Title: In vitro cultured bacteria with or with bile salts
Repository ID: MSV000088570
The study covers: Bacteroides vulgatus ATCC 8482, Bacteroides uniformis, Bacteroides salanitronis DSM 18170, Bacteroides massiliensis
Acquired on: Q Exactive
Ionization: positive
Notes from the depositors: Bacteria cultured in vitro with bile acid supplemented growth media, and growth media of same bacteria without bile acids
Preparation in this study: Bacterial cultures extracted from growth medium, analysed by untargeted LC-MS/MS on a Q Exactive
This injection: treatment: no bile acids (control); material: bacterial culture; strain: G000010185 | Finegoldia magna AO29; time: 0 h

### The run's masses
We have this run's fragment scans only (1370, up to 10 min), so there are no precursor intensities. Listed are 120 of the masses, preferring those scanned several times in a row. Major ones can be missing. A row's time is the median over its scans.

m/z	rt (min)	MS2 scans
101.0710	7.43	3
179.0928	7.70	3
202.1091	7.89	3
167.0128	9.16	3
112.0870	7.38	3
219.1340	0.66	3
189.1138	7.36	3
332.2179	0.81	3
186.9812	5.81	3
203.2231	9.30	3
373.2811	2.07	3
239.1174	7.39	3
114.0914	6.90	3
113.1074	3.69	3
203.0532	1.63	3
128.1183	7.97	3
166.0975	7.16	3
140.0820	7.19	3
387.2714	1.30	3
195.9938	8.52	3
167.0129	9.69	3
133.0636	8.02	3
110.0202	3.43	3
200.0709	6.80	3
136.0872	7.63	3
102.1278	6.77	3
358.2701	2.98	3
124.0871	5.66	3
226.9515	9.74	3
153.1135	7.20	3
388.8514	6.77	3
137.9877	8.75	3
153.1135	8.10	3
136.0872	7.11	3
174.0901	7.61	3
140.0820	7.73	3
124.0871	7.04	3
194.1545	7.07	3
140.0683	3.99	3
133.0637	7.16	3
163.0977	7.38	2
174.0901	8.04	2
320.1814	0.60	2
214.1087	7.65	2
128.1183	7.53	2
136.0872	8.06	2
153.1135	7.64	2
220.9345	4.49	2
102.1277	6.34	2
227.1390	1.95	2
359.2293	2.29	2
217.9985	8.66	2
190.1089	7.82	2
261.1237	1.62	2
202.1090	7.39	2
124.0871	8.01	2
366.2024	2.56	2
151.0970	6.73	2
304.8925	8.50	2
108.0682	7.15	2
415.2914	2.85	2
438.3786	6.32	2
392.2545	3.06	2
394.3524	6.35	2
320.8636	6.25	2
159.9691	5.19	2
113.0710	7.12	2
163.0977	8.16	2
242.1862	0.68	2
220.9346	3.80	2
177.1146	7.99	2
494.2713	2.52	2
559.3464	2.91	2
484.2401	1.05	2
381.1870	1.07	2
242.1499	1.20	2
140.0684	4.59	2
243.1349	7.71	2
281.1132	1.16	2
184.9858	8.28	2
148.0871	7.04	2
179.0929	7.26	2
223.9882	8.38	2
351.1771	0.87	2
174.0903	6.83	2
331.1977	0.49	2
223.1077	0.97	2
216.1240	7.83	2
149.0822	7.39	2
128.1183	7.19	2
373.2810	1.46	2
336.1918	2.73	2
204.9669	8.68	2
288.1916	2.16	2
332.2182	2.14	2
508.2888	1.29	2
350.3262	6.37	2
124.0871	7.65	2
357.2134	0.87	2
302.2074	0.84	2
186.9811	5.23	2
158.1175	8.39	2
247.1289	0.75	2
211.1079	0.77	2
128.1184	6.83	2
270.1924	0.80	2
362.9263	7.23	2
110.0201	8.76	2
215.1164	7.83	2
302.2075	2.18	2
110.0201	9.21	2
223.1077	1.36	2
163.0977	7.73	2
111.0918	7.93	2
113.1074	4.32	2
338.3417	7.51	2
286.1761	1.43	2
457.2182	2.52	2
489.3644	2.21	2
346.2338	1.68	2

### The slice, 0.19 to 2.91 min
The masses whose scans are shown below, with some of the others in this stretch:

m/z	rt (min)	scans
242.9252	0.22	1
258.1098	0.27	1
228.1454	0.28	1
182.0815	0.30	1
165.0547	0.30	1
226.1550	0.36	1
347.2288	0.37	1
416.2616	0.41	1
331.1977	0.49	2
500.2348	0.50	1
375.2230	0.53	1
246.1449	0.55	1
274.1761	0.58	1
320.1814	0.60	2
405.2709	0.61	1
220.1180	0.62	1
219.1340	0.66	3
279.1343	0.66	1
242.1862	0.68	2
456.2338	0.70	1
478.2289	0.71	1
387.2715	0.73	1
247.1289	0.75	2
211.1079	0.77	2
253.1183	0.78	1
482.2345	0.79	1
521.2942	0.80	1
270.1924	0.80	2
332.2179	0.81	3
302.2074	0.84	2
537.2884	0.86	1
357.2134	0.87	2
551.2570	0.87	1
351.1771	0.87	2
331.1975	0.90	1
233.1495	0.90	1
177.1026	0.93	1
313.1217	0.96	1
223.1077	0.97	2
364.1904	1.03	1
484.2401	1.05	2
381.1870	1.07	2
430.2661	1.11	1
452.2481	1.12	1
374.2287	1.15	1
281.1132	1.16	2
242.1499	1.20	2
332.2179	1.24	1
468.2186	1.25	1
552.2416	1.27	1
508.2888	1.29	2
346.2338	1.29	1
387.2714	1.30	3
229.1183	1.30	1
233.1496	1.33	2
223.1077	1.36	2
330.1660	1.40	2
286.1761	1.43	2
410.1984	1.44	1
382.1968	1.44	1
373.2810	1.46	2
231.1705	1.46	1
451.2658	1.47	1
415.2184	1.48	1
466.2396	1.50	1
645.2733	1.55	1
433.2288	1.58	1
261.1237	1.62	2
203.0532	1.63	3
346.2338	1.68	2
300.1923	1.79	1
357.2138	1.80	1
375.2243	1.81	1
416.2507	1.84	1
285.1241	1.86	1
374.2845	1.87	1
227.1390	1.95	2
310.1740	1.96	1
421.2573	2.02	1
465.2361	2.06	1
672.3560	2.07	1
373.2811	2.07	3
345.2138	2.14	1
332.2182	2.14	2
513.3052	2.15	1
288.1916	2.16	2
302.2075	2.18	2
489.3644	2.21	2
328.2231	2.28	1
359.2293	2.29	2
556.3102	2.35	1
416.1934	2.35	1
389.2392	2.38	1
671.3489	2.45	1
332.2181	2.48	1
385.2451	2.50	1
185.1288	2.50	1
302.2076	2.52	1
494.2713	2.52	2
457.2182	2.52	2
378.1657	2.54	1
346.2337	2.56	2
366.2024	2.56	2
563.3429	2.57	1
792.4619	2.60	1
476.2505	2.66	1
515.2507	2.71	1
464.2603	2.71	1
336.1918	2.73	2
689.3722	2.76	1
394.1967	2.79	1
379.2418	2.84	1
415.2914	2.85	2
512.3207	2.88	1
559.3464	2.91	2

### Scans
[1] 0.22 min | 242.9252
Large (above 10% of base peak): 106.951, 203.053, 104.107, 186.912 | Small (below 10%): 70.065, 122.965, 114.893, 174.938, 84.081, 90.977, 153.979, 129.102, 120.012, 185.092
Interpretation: Reads as inorganic or metal-containing ion. This scan alone may not settle the call. (p = 0.78)

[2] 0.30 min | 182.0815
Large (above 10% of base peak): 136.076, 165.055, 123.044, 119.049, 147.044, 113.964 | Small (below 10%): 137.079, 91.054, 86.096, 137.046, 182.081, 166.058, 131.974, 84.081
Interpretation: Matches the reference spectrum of Tyrosine. Formula C9H11NO3, ion [M+H]+, structure NC(Cc1ccc(O)cc1)C(=O)O. Isomers are not excluded.
Peak assignments: 91.054 C7H7+; 119.049 C8H7O+; 123.044 C7H7O2+; 136.076 C8H10NO+; 147.044 C9H7O2+; 165.055 C9H9O3+; 182.081 C9H12NO3+ (precursor)

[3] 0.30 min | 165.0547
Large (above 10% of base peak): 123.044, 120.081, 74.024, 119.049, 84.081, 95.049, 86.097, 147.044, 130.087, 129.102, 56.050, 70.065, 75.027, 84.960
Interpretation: Appears at about the same time as scan 2, and the two masses fit one molecule, C9H11NO3, as [M+H]+ there and [M+H-NH3]+ here. Going by this scan only: Precursor loses H2O to 147.044, C2H2O to 123.044, CH2O2 to 119.049. Fragments with one fitting formula: 130.087 C6H12NO2+, 123.044 C7H7O2+, 95.049 C6H7O+, 86.097 C5H12N+, 56.050 C3H6N+.

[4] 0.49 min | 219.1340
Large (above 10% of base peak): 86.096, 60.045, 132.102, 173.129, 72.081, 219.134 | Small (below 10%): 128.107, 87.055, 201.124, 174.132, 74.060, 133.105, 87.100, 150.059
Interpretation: C9H19N2O4+; most likely C9H18N2O4 as [M+H]+. No structure assigned. (p = 0.98).
Peak assignments: 60.045 C2H6NO+; 72.081 C4H10N+; 74.060 C3H8NO+; 86.096 C5H12N+; 87.055 C3H7N2O+; 128.107 C7H14NO+; 132.102 C6H14NO2+; 173.129 C8H17N2O2+; 201.124 C9H17N2O3+; 219.134 C9H19N2O4+ (precursor)

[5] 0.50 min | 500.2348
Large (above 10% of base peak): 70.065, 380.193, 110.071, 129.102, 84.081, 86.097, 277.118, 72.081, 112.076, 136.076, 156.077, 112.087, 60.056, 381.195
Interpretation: Candidate ion formulas, none certain: C21H34N5O9+, score 0.18. Fragments with one fitting formula: 156.077 C6H10N3O2+, 136.076 C8H10NO+, 129.102 C6H13N2O+, 112.087 C5H10N3+, 112.076 C6H10NO+, 110.071 C5H8N3+, 86.097 C5H12N+, 84.081 C5H10N+, 72.081 C4H10N+, 70.065 C4H8N+.

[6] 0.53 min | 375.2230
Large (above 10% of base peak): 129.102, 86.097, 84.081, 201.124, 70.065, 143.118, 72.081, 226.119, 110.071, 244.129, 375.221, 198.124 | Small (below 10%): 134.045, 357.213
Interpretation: [M+H]+ of C16H30N4O6; a weak lead is Leu-Lys-Asp, CC(C)CC(N)C(=O)NC(CCCCN)C(=O)NC(CC(=O)O)C(=O)O or something close to it. (p = 0.51).
Peak assignments: 70.065 C4H8N+; 72.081 C4H10N+; 84.081 C5H10N+; 86.097 C5H12N+; 110.071 C5H8N3+; 129.102 C6H13N2O+; 134.045 C4H8NO4+; 143.118 C7H15N2O+; 198.124 C9H16N3O2+; 201.124 C9H17N2O3+; 226.119 C10H16N3O3+; 244.129 C10H18N3O4+; 357.213 C16H29N4O5+; 375.221 C16H31N4O6+ (precursor)

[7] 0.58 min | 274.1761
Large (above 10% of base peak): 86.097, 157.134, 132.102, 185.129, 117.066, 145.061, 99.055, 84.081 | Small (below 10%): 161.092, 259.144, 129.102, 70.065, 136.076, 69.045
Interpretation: C12H24N3O4+; most likely C12H23N3O4 as [M+H]+. No structure assigned. (p = 0.91). Likely class: Polypeptides.
Ranked candidates for C12H23N3O4 [M+H]+: Ile-Ala-Ala, CCC(C)C(N)C(=O)NC(C)C(=O)NC(C)C(=O)O, p=0.13; Leu-Ala-Ala, CC(C)CC(N)C(=O)NC(C)C(=O)NC(C)C(=O)O, p=0.07; Ala-Ile-Ala, CCC(C)C(NC(=O)C(C)N)C(=O)NC(C)C(=O)O, p=0.05; Ala-Leu-Ala, CC(C)CC(NC(=O)C(C)N)C(=O)NC(C)C(=O)O, p=0.03; none of these, p=0.72
Peak assignments: 69.045 C3H5N2+; 70.065 C4H8N+; 84.081 C5H10N+; 86.097 C5H12N+; 99.055 C4H7N2O+; 117.066 C4H9N2O2+; 129.102 C6H13N2O+; 132.102 C6H14NO2+; 136.076 C8H10NO+; 145.061 C5H9N2O3+; 157.134 C8H17N2O+; 161.092 C6H13N2O3+; 185.129 C9H17N2O2+

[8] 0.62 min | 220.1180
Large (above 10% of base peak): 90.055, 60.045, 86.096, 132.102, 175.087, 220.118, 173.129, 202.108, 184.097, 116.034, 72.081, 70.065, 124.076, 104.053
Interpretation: Likely pantothenic acid, CC(C)(CO)C(O)C(=O)NCCC(=O)O (C9H17NO5, [M+H]+). (p = 0.81).
Ranked candidates for C9H17NO5 [M+H]+: pantothenic acid, CC(C)(CO)C(O)C(=O)NCCC(=O)O, p=0.81; none of these, p=0.19
Peak assignments: 60.045 C2H6NO+; 70.065 C4H8N+; 72.081 C4H10N+; 86.096 C5H12N+; 90.055 C3H8NO2+; 116.034 C4H6NO3+; 124.076 C7H10NO+; 132.102 C6H14NO2+; 184.097 C9H14NO3+; 202.108 C9H16NO4+; 220.118 C9H18NO5+ (precursor)

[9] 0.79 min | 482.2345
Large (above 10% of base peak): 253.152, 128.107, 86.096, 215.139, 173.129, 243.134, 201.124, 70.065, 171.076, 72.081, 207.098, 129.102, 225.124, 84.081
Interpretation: Candidate ion formulas, none certain: C19H36N3O11+, score 0.63. Assuming C19H36N3O11+: assigned product ions: 243.134 C11H19N2O4+, 225.124 C11H17N2O3+, 215.139 C10H19N2O3+, 207.098 C7H15N2O5+, 201.124 C9H17N2O3+, 173.129 C8H17N2O2+, 171.076 C7H11N2O3+, 129.102 C6H13N2O+, 128.107 C7H14NO+, 86.096 C5H12N+, 84.081 C5H10N+, 72.081 C4H10N+, 70.065 C4H8N+.

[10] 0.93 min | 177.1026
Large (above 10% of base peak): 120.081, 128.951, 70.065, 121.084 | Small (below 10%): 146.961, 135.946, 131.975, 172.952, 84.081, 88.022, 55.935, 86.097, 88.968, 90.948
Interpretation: Best ion formula, uncertain: C10H13N2O+. May be an in-source fragment. (p = 0.82).
Peak assignments: 70.065 C4H8N+; 84.081 C5H10N+; 120.081 C8H10N+

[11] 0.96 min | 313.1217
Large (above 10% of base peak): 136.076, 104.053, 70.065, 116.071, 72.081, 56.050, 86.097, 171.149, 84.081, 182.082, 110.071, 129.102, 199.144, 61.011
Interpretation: C14H21N2O4S+; most likely C14H20N2O4S as [M+H]+. No structure assigned. (p = 0.88).
Ranked candidates for C14H20N2O4S [M+H]+: Methionyl-tyrosine, CSCCC(N)C(=O)NC(Cc1ccc(O)cc1)C(=O)O, p=0.49; Tyr-Met, CSCCC(NC(=O)C(N)Cc1ccc(O)cc1)C(=O)O, p=0.04; none of these, p=0.47
Peak assignments: 56.050 C3H6N+; 61.011 C2H5S+; 70.065 C4H8N+; 72.081 C4H10N+; 84.081 C5H10N+; 86.097 C5H12N+; 104.053 C4H10NS+; 116.071 C5H10NO2+; 129.102 C6H13N2O+; 136.076 C8H10NO+; 182.082 C9H12NO3+; 199.144 C10H19N2O2+

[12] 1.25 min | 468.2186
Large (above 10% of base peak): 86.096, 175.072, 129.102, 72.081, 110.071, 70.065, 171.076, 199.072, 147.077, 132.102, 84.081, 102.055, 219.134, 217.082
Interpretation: C18H34N3O11+; most likely C18H33N3O11 as [M+H]+. No structure assigned. (p = 0.80).
Peak assignments: 70.065 C4H8N+; 72.081 C4H10N+; 84.081 C5H10N+; 86.096 C5H12N+; 102.055 C4H8NO2+; 110.071 C5H8N3+; 129.102 C6H13N2O+; 132.102 C6H14NO2+; 147.077 C5H11N2O3+; 171.076 C7H11N2O3+; 175.072 C6H11N2O4+; 199.072 C8H11N2O4+; 217.082 C8H13N2O5+; 219.134 C9H19N2O4+

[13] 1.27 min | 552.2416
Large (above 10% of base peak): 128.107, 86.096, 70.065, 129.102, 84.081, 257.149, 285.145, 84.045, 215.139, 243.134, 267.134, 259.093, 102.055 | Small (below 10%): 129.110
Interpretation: Candidate ion formulas, none certain: C22H38N3O13+, score 0.17. Fragments with one fitting formula: 129.102 C6H13N2O+, 128.107 C7H14NO+, 102.055 C4H8NO2+, 86.096 C5H12N+, 84.081 C5H10N+, 84.045 C4H6NO+, 70.065 C4H8N+.

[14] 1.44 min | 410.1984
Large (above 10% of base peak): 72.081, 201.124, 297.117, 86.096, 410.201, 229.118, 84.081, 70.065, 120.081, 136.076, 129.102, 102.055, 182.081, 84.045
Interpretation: Fragments with one fitting formula: 136.076 C8H10NO+, 129.102 C6H13N2O+, 120.081 C8H10N+, 102.055 C4H8NO2+, 86.096 C5H12N+, 84.081 C5H10N+, 84.045 C4H6NO+, 72.081 C4H10N+, 70.065 C4H8N+.

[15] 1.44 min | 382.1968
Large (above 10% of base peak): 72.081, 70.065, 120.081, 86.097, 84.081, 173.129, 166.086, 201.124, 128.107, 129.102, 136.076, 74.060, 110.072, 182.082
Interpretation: [M+H]+ of C18H27N3O6; a weak lead is Val-Thr-Tyr, CC(C)C(N)C(=O)NC(C(=O)NC(Cc1ccc(O)cc1)C(=O)O)C(C)O or something close to it. (p = 0.51).
Ranked candidates for C18H27N3O6 [M+H]+: Val-Thr-Tyr, CC(C)C(N)C(=O)NC(C(=O)NC(Cc1ccc(O)cc1)C(=O)O)C(C)O, p=0.10; Thr-Val-Tyr, CC(C)C(NC(=O)C(N)C(C)O)C(=O)NC(Cc1ccc(O)cc1)C(=O)O, p=0.05; none of these, p=0.85
Peak assignments: 70.065 C4H8N+; 72.081 C4H10N+; 74.060 C3H8NO+; 84.081 C5H10N+; 86.097 C5H12N+; 110.072 C5H8N3+; 120.081 C8H10N+; 128.107 C7H14NO+; 129.102 C6H13N2O+; 136.076 C8H10NO+; 166.086 C9H12NO2+; 173.129 C8H17N2O2+; 182.082 C9H12NO3+; 201.124 C9H17N2O3+

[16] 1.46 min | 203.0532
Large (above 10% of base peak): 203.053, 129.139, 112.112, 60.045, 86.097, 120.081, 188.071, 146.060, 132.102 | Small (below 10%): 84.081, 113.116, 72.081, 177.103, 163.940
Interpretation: Fragments with one fitting formula: 60.045 C2H6NO+.

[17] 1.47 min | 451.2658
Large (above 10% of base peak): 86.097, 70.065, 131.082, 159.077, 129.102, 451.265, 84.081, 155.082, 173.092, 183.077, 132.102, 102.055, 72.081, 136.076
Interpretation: [M+H]+ of C21H34N6O5; a weak lead is Ile-Arg-Tyr, CCC(C)C(N)C(=O)NC(CCCN=C(N)N)C(=O)NC(Cc1ccc(O)cc1)C(=O)O or something close to it. (p = 0.51). Likely class: Polypeptides.
Peak assignments: 70.065 C4H8N+; 72.081 C4H10N+; 84.081 C5H10N+; 86.097 C5H12N+; 102.055 C4H8NO2+; 129.102 C6H13N2O+; 131.082 C5H11N2O2+; 132.102 C6H14NO2+; 136.076 C8H10NO+; 155.082 C7H11N2O2+; 159.077 C6H11N2O3+; 173.092 C7H13N2O3+; 183.077 C8H11N2O3+; 451.265 C21H35N6O5+ (precursor)

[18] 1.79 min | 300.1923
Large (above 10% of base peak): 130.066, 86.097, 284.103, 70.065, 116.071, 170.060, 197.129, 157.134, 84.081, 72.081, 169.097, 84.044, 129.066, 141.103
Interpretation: C14H26N3O4+; most likely C14H25N3O4 as [M+H]+. No structure assigned. (p = 0.97).
Ranked candidates for C14H25N3O4 [M+H]+: Ala-Ile-Pro, CCC(C)C(NC(=O)C(C)N)C(=O)N1CCCC1C(=O)O, p=0.10; Leu-Ala-Pro, CC(C)CC(N)C(=O)NC(C)C(=O)N1CCCC1C(=O)O, p=0.04; none of these, p=0.86
Peak assignments: 70.065 C4H8N+; 72.081 C4H10N+; 84.044 C4H6NO+; 84.081 C5H10N+; 86.097 C5H12N+; 116.071 C5H10NO2+; 129.066 C5H9N2O2+; 130.066 C9H8N+; 141.103 C7H13N2O+; 157.134 C8H17N2O+; 169.097 C8H13N2O2+; 197.129 C10H17N2O2+

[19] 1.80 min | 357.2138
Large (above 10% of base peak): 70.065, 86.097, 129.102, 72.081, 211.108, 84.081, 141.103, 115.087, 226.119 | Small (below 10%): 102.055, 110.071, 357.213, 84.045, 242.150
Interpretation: C16H29N4O5+; most likely C16H28N4O5 as [M+H]+. No structure assigned. (p = 0.94).
Ranked candidates for C16H28N4O5 [M+H]+: CCC(C)C(NC(=O)CNC(=O)C(C)NC(=O)C1CCCN1)C(=O)O (in silico), p=0.06; Pro-Gln-Ile, CCC(C)C(NC(=O)C(CCC(N)=O)NC(=O)C1CCCN1)C(=O)O, p=0.05; none of these, p=0.89
Peak assignments: 70.065 C4H8N+; 72.081 C4H10N+; 84.045 C4H6NO+; 84.081 C5H10N+; 86.097 C5H12N+; 102.055 C4H8NO2+; 110.071 C5H8N3+; 115.087 C5H11N2O+; 129.102 C6H13N2O+; 141.103 C7H13N2O+; 211.108 C10H15N2O3+; 226.119 C10H16N3O3+; 242.150 C11H20N3O3+; 357.213 C16H29N4O5+ (precursor)

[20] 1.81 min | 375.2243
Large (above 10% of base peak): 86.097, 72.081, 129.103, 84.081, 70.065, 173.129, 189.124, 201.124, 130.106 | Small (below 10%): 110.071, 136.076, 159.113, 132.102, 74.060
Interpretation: C16H31N4O6+; most likely C16H30N4O6 as [M+H]+. No structure assigned. (p = 0.97). Likely class: Polypeptides.
Peak assignments: 70.065 C4H8N+; 72.081 C4H10N+; 74.060 C3H8NO+; 84.081 C5H10N+; 86.097 C5H12N+; 110.071 C5H8N3+; 129.103 C6H13N2O+; 132.102 C6H14NO2+; 136.076 C8H10NO+; 159.113 C7H15N2O2+; 173.129 C8H17N2O2+; 189.124 C8H17N2O3+; 201.124 C9H17N2O3+

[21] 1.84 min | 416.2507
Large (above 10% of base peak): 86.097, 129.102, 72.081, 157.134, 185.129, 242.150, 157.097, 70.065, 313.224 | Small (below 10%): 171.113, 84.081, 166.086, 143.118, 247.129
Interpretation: C18H34N5O6+; most likely C18H33N5O6 as [M+H]+. No structure assigned. (p = 1.00). Likely class: Polypeptides.
Ranked candidates for C18H33N5O6 [M+H]+: CCC(C)C(N)C(=O)NC(C)C(=O)NCC(=O)NC(C(=O)NCC(=O)O)C(C)C (in silico), p=0.09; CC(C)CC(N)C(=O)NC(C)C(=O)NCC(=O)NC(C(=O)NCC(=O)O)C(C)C (in silico), p=0.03; none of these, p=0.88
Peak assignments: 70.065 C4H8N+; 72.081 C4H10N+; 84.081 C5H10N+; 86.097 C5H12N+; 129.102 C6H13N2O+; 143.118 C7H15N2O+; 157.097 C7H13N2O2+; 157.134 C8H17N2O+; 166.086 C9H12NO2+; 171.113 C8H15N2O2+; 185.129 C9H17N2O2+; 242.150 C11H20N3O3+; 247.129 C10H19N2O5+; 313.224 C15H29N4O3+

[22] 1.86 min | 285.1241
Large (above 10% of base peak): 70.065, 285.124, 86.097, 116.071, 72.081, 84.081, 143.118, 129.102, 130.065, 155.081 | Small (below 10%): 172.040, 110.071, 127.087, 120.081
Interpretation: Best ion formula, uncertain: C11H22N2NaO3S+. (p = 0.64).
Peak assignments: 70.065 C4H8N+; 72.081 C4H10N+; 84.081 C5H10N+; 86.097 C5H12N+; 116.071 C5H10NO2+; 120.081 C8H10N+; 127.087 C6H11N2O+; 129.102 C6H13N2O+; 130.065 C9H8N+; 143.118 C7H15N2O+; 155.081 C7H11N2O2+; 172.040 C5H11NNaO2S+; 285.124 C11H22N2NaO3S+ (precursor)

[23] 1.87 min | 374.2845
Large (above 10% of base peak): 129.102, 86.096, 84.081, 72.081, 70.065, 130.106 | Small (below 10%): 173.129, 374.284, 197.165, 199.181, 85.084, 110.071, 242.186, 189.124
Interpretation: [M+H]+ of C18H36N4O4; a weak lead is Leu-Lys-Leu, CC(C)CC(N)C(=O)NC(CCCCN)C(=O)NC(CC(C)C)C(=O)O or something close to it. What was isolated is the M+1 isotope of that ion. (p = 0.52)

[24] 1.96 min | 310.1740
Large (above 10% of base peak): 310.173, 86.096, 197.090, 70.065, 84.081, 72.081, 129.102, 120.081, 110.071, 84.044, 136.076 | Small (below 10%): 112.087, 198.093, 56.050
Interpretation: C13H25N3NaO4+; most likely C13H25N3O4 as [M+Na]+. No structure assigned. (p = 0.93).
Peak assignments: 56.050 C3H6N+; 70.065 C4H8N+; 72.081 C4H10N+; 84.044 C4H6NO+; 84.081 C5H10N+; 86.096 C5H12N+; 110.071 C5H8N3+; 112.087 C5H10N3+; 120.081 C8H10N+; 129.102 C6H13N2O+; 136.076 C8H10NO+; 197.090 C7H14N2NaO3+; 310.173 C13H25N3NaO4+ (precursor)

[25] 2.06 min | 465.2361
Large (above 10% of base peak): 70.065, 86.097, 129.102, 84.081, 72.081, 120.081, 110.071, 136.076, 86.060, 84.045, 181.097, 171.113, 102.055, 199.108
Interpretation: Best ion formula, uncertain: C22H33N4O7+. This spectrum alone may not be enough to confirm it. (p = 0.53).
Peak assignments: 70.065 C4H8N+; 72.081 C4H10N+; 84.045 C4H6NO+; 84.081 C5H10N+; 86.060 C4H8NO+; 86.097 C5H12N+; 102.055 C4H8NO2+; 110.071 C5H8N3+; 120.081 C8H10N+; 129.102 C6H13N2O+; 136.076 C8H10NO+; 171.113 C8H15N2O2+; 181.097 C9H13N2O2+; 199.108 C9H15N2O3+

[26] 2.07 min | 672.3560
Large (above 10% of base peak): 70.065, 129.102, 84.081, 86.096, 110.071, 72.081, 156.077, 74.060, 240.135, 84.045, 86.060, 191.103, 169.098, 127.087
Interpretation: Fragments with one fitting formula: 169.098 C8H13N2O2+, 156.077 C6H10N3O2+, 129.102 C6H13N2O+, 127.087 C6H11N2O+, 110.071 C5H8N3+, 86.096 C5H12N+, 86.060 C4H8NO+, 84.081 C5H10N+, 84.045 C4H6NO+, 74.060 C3H8NO+, 72.081 C4H10N+, 70.065 C4H8N+.

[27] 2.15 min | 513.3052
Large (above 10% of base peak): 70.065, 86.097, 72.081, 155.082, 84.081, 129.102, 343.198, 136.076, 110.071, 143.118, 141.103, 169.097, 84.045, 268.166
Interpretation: C23H41N6O7+; most likely C23H40N6O7 as [M+H]+. No structure assigned. This scan alone may not settle the call. (p = 0.77).
Peak assignments: 70.065 C4H8N+; 72.081 C4H10N+; 84.045 C4H6NO+; 84.081 C5H10N+; 86.097 C5H12N+; 110.071 C5H8N3+; 129.102 C6H13N2O+; 136.076 C8H10NO+; 141.103 C7H13N2O+; 143.118 C7H15N2O+; 155.082 C7H11N2O2+; 169.097 C8H13N2O2+; 268.166 C13H22N3O3+; 343.198 C15H27N4O5+

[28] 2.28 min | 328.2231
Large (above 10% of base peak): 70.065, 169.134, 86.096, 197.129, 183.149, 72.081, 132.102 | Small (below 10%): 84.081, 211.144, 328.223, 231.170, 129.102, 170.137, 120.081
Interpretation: C16H30N3O4+; most likely C16H29N3O4 as [M+H]+. No structure assigned. (p = 0.94).
Ranked candidates for C16H29N3O4 [M+H]+: Ile-Pro-Val, CCC(C)C(N)C(=O)N1CCCC1C(=O)NC(C(=O)O)C(C)C, p=0.28; Leu-Pro-Val, CC(C)CC(N)C(=O)N1CCCC1C(=O)NC(C(=O)O)C(C)C, p=0.10; CCC(C)C(NC(=O)C1CCCN1C(=O)C(N)C(C)C)C(=O)O, p=0.03; none of these, p=0.59
Peak assignments: 70.065 C4H8N+; 72.081 C4H10N+; 84.081 C5H10N+; 86.096 C5H12N+; 120.081 C8H10N+; 129.102 C6H13N2O+; 132.102 C6H14NO2+; 169.134 C9H17N2O+; 183.149 C10H19N2O+; 197.129 C10H17N2O2+; 211.144 C11H19N2O2+; 231.170 C11H23N2O3+; 328.223 C16H30N3O4+ (precursor)

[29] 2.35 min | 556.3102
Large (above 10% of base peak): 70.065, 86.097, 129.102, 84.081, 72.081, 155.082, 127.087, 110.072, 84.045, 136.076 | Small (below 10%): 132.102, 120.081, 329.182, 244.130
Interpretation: Fragments with one fitting formula: 155.082 C7H11N2O2+, 136.076 C8H10NO+, 132.102 C6H14NO2+, 129.102 C6H13N2O+, 127.087 C6H11N2O+, 120.081 C8H10N+, 110.072 C5H8N3+, 86.097 C5H12N+, 84.081 C5H10N+, 84.045 C4H6NO+, 72.081 C4H10N+, 70.065 C4H8N+.

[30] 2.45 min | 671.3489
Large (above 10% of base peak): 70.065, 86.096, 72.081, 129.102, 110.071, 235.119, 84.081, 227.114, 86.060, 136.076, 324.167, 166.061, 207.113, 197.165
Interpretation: [M+H]+ of C32H46N8O8; a weak lead is Tyr-Ala-Leu-Pro-His-Ala, CC(C)CC(NC(=O)C(C)NC(=O)C(N)Cc1ccc(O)cc1)C(=O)N1CCCC1C(=O)NC(Cc1cnc[nH]1)C(=O)NC(C)C(=O)O or something close to it. (p = 0.51).
Ranked candidates for C32H46N8O8 [M+H]+: Tyr-Ala-Leu-Pro-His-Ala, CC(C)CC(NC(=O)C(C)NC(=O)C(N)Cc1ccc(O)cc1)C(=O)N1CCCC1C(=O)NC(Cc1cnc[nH]1)C(=O)NC(C)C(=O)O, p=0.24; none of these, p=0.76
Peak assignments: 70.065 C4H8N+; 72.081 C4H10N+; 84.081 C5H10N+; 86.060 C4H8NO+; 86.096 C5H12N+; 110.071 C5H8N3+; 129.102 C6H13N2O+; 136.076 C8H10NO+; 166.061 C7H8N3O2+; 197.165 C11H21N2O+; 207.113 C11H15N2O2+; 235.119 C11H15N4O2+

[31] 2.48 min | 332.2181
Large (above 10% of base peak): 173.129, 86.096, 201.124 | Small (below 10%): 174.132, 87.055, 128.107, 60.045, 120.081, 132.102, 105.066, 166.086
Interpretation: C15H30N3O5+; most likely C15H29N3O5 as [M+H]+. No structure assigned. (p = 0.99).
Ranked candidates for C15H29N3O5 [M+H]+: Ser-Ile-Ile, CCC(C)C(NC(=O)C(NC(=O)C(N)CO)C(C)CC)C(=O)O, p=0.16; Ser-Ile-Leu, CCC(C)C(NC(=O)C(N)CO)C(=O)NC(CC(C)C)C(=O)O, p=0.10; Ser-Leu-Leu, CC(C)CC(NC(=O)C(CC(C)C)NC(=O)C(N)CO)C(=O)O, p=0.04; Ser-Leu-Ile, CCC(C)C(NC(=O)C(CC(C)C)NC(=O)C(N)CO)C(=O)O, p=0.04; none of these, p=0.66
Peak assignments: 60.045 C2H6NO+; 86.096 C5H12N+; 87.055 C3H7N2O+; 120.081 C8H10N+; 128.107 C7H14NO+; 173.129 C8H17N2O2+; 201.124 C9H17N2O3+

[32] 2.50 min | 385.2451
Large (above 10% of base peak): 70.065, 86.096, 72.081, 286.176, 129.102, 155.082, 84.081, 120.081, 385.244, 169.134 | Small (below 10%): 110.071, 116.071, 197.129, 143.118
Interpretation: C18H33N4O5+; most likely C18H32N4O5 as [M+H]+. No structure assigned. (p = 0.86).
Peak assignments: 70.065 C4H8N+; 72.081 C4H10N+; 84.081 C5H10N+; 86.096 C5H12N+; 110.071 C5H8N3+; 116.071 C5H10NO2+; 120.081 C8H10N+; 129.102 C6H13N2O+; 143.118 C7H15N2O+; 155.082 C7H11N2O2+; 169.134 C9H17N2O+; 197.129 C10H17N2O2+; 286.176 C13H24N3O4+; 385.244 C18H33N4O5+ (precursor)

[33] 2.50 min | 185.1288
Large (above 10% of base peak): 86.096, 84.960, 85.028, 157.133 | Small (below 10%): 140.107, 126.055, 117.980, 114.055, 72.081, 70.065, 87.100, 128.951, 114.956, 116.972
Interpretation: Best ion formula, uncertain: C9H17N2O2+. (p = 0.74).
Peak assignments: 70.065 C4H8N+; 72.081 C4H10N+; 85.028 C4H5O2+; 86.096 C5H12N+; 114.055 C5H8NO2+; 126.055 C6H8NO2+; 140.107 C8H14NO+; 157.133 C8H17N2O+

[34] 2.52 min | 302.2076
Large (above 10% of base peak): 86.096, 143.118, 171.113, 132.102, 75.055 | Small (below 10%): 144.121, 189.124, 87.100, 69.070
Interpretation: C14H28N3O4+; most likely C14H27N3O4 as [M+H]+. No structure assigned. (p = 0.99).
Ranked candidates for C14H27N3O4 [M+H]+: Gly-Ile-Ile, CCC(C)C(NC(=O)C(NC(=O)CN)C(C)CC)C(=O)O, p=0.17; Gly-Leu-Ile, CCC(C)C(NC(=O)C(CC(C)C)NC(=O)CN)C(=O)O, p=0.05; Gly-Ile-Leu, CCC(C)C(NC(=O)CN)C(=O)NC(CC(C)C)C(=O)O, p=0.04; none of these, p=0.74
Peak assignments: 69.070 C5H9+; 75.055 C2H7N2O+; 86.096 C5H12N+; 132.102 C6H14NO2+; 143.118 C7H15N2O+; 171.113 C8H15N2O2+; 189.124 C8H17N2O3+

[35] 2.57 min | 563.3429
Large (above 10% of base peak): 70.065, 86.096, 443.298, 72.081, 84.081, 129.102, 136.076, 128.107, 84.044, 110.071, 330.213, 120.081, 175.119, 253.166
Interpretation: Fragments with one fitting formula: 136.076 C8H10NO+, 129.102 C6H13N2O+, 128.107 C7H14NO+, 120.081 C8H10N+, 110.071 C5H8N3+, 86.096 C5H12N+, 84.081 C5H10N+, 84.044 C4H6NO+, 72.081 C4H10N+, 70.065 C4H8N+.

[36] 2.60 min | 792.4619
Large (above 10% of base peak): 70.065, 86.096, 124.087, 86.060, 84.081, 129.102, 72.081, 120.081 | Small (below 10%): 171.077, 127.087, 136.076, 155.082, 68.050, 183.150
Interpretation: C37H62N9O10+; most likely C37H58N8O10 as [M+NH4]+. No structure assigned. (p = 0.75).
Peak assignments: 68.050 C4H6N+; 70.065 C4H8N+; 72.081 C4H10N+; 84.081 C5H10N+; 86.060 C4H8NO+; 86.096 C5H12N+; 120.081 C8H10N+; 124.087 C6H10N3+; 127.087 C6H11N2O+; 129.102 C6H13N2O+; 136.076 C8H10NO+; 155.082 C7H11N2O2+; 171.077 C7H11N2O3+; 183.150 C10H19N2O+

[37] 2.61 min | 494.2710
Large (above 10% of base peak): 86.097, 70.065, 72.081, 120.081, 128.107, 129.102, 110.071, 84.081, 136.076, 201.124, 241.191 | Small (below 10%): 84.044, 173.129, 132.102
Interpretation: Best ion formula, uncertain: C24H37N4O7+. What was isolated is the M+1 isotope of that ion. (p = 0.55)

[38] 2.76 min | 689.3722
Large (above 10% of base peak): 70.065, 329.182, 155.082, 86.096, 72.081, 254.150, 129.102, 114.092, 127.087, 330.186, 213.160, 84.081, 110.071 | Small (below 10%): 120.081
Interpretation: Candidate ion formulas, none certain: C30H53N6O12+, score 0.12. Fragments with one fitting formula: 155.082 C7H11N2O2+, 129.102 C6H13N2O+, 127.087 C6H11N2O+, 120.081 C8H10N+, 114.092 C6H12NO+, 110.071 C5H8N3+, 86.096 C5H12N+, 84.081 C5H10N+, 72.081 C4H10N+, 70.065 C4H8N+.

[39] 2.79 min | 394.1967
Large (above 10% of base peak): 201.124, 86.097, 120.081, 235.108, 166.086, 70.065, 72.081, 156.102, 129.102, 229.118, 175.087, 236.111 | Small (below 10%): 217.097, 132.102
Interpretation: C19H28N3O6+; most likely C19H27N3O6 as [M+H]+. No structure assigned. (p = 1.00).
Ranked candidates for C19H27N3O6 [M+H]+: Asp-Phe-Ile, CCC(C)C(NC(=O)C(Cc1ccccc1)NC(=O)C(N)CC(=O)O)C(=O)O, p=0.17; Asp-Ile-Phe, CCC(C)C(NC(=O)C(N)CC(=O)O)C(=O)NC(Cc1ccccc1)C(=O)O, p=0.04; none of these, p=0.79
Peak assignments: 70.065 C4H8N+; 72.081 C4H10N+; 86.097 C5H12N+; 120.081 C8H10N+; 129.102 C6H13N2O+; 132.102 C6H14NO2+; 156.102 C8H14NO2+; 166.086 C9H12NO2+; 175.087 C10H11N2O+; 201.124 C9H17N2O3+; 217.097 C12H13N2O2+; 229.118 C10H17N2O4+; 235.108 C12H15N2O3+

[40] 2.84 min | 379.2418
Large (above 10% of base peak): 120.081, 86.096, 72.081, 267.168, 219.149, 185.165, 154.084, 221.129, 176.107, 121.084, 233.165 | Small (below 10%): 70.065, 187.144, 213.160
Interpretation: [M+H]+ of C20H31N3O4; a weak lead is Val-Ile-Phe, CCC(C)C(NC(=O)C(N)C(C)C)C(=O)NC(Cc1ccccc1)C(=O)O or something close to it. (p = 0.51) Likely class: Polypeptides. What was isolated is the M+1 isotope of that ion.

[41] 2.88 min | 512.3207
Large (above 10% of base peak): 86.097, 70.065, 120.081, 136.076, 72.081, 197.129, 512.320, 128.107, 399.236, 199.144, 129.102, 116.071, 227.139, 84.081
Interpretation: Fragments with one fitting formula: 136.076 C8H10NO+, 129.102 C6H13N2O+, 128.107 C7H14NO+, 120.081 C8H10N+, 116.071 C5H10NO2+, 86.097 C5H12N+, 84.081 C5H10N+, 72.081 C4H10N+, 70.065 C4H8N+.

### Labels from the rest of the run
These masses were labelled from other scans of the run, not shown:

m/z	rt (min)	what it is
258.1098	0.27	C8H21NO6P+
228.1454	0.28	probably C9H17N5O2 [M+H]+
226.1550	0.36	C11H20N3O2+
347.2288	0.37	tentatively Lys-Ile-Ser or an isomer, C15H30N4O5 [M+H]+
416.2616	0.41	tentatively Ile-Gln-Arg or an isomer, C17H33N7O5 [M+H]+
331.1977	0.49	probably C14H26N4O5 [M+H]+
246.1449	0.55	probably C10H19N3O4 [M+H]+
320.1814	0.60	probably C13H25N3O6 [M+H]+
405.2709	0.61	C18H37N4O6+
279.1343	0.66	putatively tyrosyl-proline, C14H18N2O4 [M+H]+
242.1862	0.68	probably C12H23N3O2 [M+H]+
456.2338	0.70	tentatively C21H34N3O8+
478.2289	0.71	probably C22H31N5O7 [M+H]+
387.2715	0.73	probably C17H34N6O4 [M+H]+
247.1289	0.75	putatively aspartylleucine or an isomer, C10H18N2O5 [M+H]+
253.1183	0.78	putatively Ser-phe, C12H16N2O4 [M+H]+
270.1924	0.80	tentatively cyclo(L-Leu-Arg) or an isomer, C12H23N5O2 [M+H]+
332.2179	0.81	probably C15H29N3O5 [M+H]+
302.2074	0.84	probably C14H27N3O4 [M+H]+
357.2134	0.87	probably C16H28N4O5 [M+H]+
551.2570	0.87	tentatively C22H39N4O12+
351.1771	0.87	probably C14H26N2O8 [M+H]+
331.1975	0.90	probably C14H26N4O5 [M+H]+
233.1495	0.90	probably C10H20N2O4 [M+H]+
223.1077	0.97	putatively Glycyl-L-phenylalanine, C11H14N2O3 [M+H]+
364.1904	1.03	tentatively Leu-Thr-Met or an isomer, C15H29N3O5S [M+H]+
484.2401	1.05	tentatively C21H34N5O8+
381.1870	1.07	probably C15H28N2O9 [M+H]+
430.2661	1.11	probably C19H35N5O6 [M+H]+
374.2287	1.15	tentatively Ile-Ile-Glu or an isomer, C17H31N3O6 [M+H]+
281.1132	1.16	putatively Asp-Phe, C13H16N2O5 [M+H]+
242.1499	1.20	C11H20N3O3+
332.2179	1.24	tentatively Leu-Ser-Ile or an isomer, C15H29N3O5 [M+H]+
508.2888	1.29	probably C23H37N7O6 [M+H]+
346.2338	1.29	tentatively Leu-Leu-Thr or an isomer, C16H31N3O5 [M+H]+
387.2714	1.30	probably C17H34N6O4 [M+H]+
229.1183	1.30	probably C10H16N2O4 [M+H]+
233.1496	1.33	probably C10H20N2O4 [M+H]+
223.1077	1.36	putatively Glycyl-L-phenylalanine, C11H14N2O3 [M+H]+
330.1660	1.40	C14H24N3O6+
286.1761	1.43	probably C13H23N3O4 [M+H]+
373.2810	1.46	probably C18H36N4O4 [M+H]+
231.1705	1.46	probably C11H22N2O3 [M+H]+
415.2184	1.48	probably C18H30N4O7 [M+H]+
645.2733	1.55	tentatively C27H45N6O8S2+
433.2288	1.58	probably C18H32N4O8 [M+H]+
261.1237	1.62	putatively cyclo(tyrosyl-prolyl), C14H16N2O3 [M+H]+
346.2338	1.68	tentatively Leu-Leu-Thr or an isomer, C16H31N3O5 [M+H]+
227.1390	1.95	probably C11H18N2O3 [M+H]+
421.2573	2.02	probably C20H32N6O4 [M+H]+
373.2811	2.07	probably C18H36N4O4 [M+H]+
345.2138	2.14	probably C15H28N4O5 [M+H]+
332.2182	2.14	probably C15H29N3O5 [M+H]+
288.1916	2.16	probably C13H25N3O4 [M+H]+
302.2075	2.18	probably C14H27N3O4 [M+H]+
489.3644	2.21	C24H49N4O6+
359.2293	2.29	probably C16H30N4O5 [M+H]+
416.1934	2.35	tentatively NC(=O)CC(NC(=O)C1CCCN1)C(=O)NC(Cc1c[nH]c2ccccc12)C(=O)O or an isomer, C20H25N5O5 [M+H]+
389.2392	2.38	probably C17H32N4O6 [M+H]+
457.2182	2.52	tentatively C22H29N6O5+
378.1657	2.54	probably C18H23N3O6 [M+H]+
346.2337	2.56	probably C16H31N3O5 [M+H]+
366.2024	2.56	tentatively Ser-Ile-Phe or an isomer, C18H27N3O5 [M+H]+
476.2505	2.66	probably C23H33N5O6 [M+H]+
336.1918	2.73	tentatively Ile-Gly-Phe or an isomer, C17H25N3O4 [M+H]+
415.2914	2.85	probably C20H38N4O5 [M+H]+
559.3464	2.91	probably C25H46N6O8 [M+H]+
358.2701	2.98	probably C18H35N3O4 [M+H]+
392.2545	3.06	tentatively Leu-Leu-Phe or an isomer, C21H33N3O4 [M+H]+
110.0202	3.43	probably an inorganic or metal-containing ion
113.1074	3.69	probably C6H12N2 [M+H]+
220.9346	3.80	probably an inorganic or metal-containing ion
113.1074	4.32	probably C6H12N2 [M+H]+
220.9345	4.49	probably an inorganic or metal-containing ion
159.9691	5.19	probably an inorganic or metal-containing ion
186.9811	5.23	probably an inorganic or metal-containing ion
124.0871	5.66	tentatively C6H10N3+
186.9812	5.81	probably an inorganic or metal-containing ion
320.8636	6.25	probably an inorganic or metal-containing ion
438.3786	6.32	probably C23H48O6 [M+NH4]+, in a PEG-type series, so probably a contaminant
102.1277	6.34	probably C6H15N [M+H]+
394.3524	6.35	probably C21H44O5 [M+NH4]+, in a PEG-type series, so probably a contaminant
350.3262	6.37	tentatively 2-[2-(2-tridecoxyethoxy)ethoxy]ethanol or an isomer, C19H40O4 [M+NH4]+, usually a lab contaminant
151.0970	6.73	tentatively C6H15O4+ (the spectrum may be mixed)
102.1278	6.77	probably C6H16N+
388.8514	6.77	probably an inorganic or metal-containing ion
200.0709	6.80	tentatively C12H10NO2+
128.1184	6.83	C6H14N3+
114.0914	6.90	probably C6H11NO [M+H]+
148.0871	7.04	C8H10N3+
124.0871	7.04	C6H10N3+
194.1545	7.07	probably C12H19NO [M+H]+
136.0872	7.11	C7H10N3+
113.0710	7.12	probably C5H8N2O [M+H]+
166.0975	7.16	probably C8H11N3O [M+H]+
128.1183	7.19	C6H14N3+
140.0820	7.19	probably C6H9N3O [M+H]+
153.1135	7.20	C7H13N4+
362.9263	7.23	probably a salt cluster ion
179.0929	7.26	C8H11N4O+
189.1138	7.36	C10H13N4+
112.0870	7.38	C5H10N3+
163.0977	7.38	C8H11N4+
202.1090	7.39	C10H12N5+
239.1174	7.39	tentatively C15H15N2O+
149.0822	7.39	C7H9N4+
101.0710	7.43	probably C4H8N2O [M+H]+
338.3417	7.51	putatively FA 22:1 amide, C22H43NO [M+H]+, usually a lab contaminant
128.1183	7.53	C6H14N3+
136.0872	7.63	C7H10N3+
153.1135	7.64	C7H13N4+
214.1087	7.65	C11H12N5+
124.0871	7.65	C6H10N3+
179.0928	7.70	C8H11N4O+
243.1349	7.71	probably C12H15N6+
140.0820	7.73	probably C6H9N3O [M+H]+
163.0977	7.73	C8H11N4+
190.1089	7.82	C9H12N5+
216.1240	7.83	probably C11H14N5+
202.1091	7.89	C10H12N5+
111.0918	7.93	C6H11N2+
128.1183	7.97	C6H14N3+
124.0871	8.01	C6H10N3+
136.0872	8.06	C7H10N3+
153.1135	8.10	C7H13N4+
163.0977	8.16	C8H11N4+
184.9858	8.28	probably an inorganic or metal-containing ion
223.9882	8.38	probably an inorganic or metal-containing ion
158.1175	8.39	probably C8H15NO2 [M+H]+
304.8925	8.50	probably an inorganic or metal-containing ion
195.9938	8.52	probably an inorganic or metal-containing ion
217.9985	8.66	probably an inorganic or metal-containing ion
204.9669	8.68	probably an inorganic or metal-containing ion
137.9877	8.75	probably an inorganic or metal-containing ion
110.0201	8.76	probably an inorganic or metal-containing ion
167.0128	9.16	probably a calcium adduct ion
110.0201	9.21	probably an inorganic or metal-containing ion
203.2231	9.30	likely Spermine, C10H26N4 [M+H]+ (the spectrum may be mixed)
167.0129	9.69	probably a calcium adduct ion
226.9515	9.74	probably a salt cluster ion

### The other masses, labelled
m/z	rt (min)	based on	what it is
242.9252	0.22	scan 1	probably an inorganic or metal-containing ion
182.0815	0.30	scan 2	putatively Tyrosine, C9H11NO3 [M+H]+
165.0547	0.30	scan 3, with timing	probably [M+H-NH3]+ of the molecule that gives 182.0815 (putatively Tyrosine)
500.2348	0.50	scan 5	no label
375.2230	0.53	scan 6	tentatively Leu-Lys-Asp or an isomer, C16H30N4O6 [M+H]+
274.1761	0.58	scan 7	probably C12H23N3O4 [M+H]+
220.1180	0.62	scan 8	likely pantothenic acid, C9H17NO5 [M+H]+
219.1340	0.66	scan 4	probably C9H18N2O4 [M+H]+
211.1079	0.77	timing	probably [M+H-2H2O]+ of the molecule that gives 247.1289 (putatively aspartylleucine or an isomer)
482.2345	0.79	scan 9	no label
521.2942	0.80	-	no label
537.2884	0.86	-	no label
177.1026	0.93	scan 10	tentatively C10H13N2O+
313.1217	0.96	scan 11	probably C14H20N2O4S [M+H]+
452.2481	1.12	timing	probably [M+Na]+ of the molecule that gives 430.2661 (C19H35N5O6)
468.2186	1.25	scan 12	probably C18H33N3O11 [M+H]+
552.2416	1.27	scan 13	no label
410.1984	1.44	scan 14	no label
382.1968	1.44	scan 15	tentatively Val-Thr-Tyr or an isomer, C18H27N3O6 [M+H]+
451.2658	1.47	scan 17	tentatively Ile-Arg-Tyr or an isomer, C21H34N6O5 [M+H]+
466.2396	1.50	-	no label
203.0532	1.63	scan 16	no label
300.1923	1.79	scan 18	probably C14H25N3O4 [M+H]+
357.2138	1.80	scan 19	probably C16H28N4O5 [M+H]+
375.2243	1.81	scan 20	probably C16H30N4O6 [M+H]+
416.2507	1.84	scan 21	probably C18H33N5O6 [M+H]+
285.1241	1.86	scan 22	tentatively C11H22N2NaO3S+
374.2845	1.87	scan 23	perhaps an isotope peak of C18H37N4O4+
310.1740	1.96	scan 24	probably C13H25N3O4 [M+Na]+
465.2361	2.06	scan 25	tentatively C22H33N4O7+
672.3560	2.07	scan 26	no label
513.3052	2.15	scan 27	probably C23H40N6O7 [M+H]+
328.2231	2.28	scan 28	probably C16H29N3O4 [M+H]+
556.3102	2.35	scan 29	no label
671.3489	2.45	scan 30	tentatively Tyr-Ala-Leu-Pro-His-Ala or an isomer, C32H46N8O8 [M+H]+
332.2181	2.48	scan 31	probably C15H29N3O5 [M+H]+
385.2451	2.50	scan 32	probably C18H32N4O5 [M+H]+
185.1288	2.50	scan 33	tentatively C9H17N2O2+
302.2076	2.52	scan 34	probably C14H27N3O4 [M+H]+
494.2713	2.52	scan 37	perhaps an isotope peak of C24H37N4O7+
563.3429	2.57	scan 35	no label
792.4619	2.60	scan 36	probably C37H58N8O10 [M+NH4]+
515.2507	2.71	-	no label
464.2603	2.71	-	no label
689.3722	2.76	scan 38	no label
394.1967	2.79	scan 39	probably C19H27N3O6 [M+H]+
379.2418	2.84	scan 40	perhaps an isotope peak of C20H32N3O4+
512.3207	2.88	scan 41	no label
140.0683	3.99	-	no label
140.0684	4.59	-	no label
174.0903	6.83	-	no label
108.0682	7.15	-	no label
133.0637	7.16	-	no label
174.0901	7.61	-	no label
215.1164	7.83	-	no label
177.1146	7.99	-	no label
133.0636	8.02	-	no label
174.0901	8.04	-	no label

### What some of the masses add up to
- At 0.30 min, 2 masses probably come from one molecule, putatively Tyrosine (C9H11NO3): 182.0815 [M+H]+ and 165.0547 [M+H-NH3]+.
- At 0.75 min, 2 masses probably come from one molecule, putatively aspartylleucine or an isomer (C10H18N2O5): 247.1289 [M+H]+ and 211.1079 [M+H-2H2O]+.
- At 1.11 min, 2 masses probably come from one molecule, C19H35N5O6: 430.2661 [M+H]+ and 452.2481 [M+Na]+.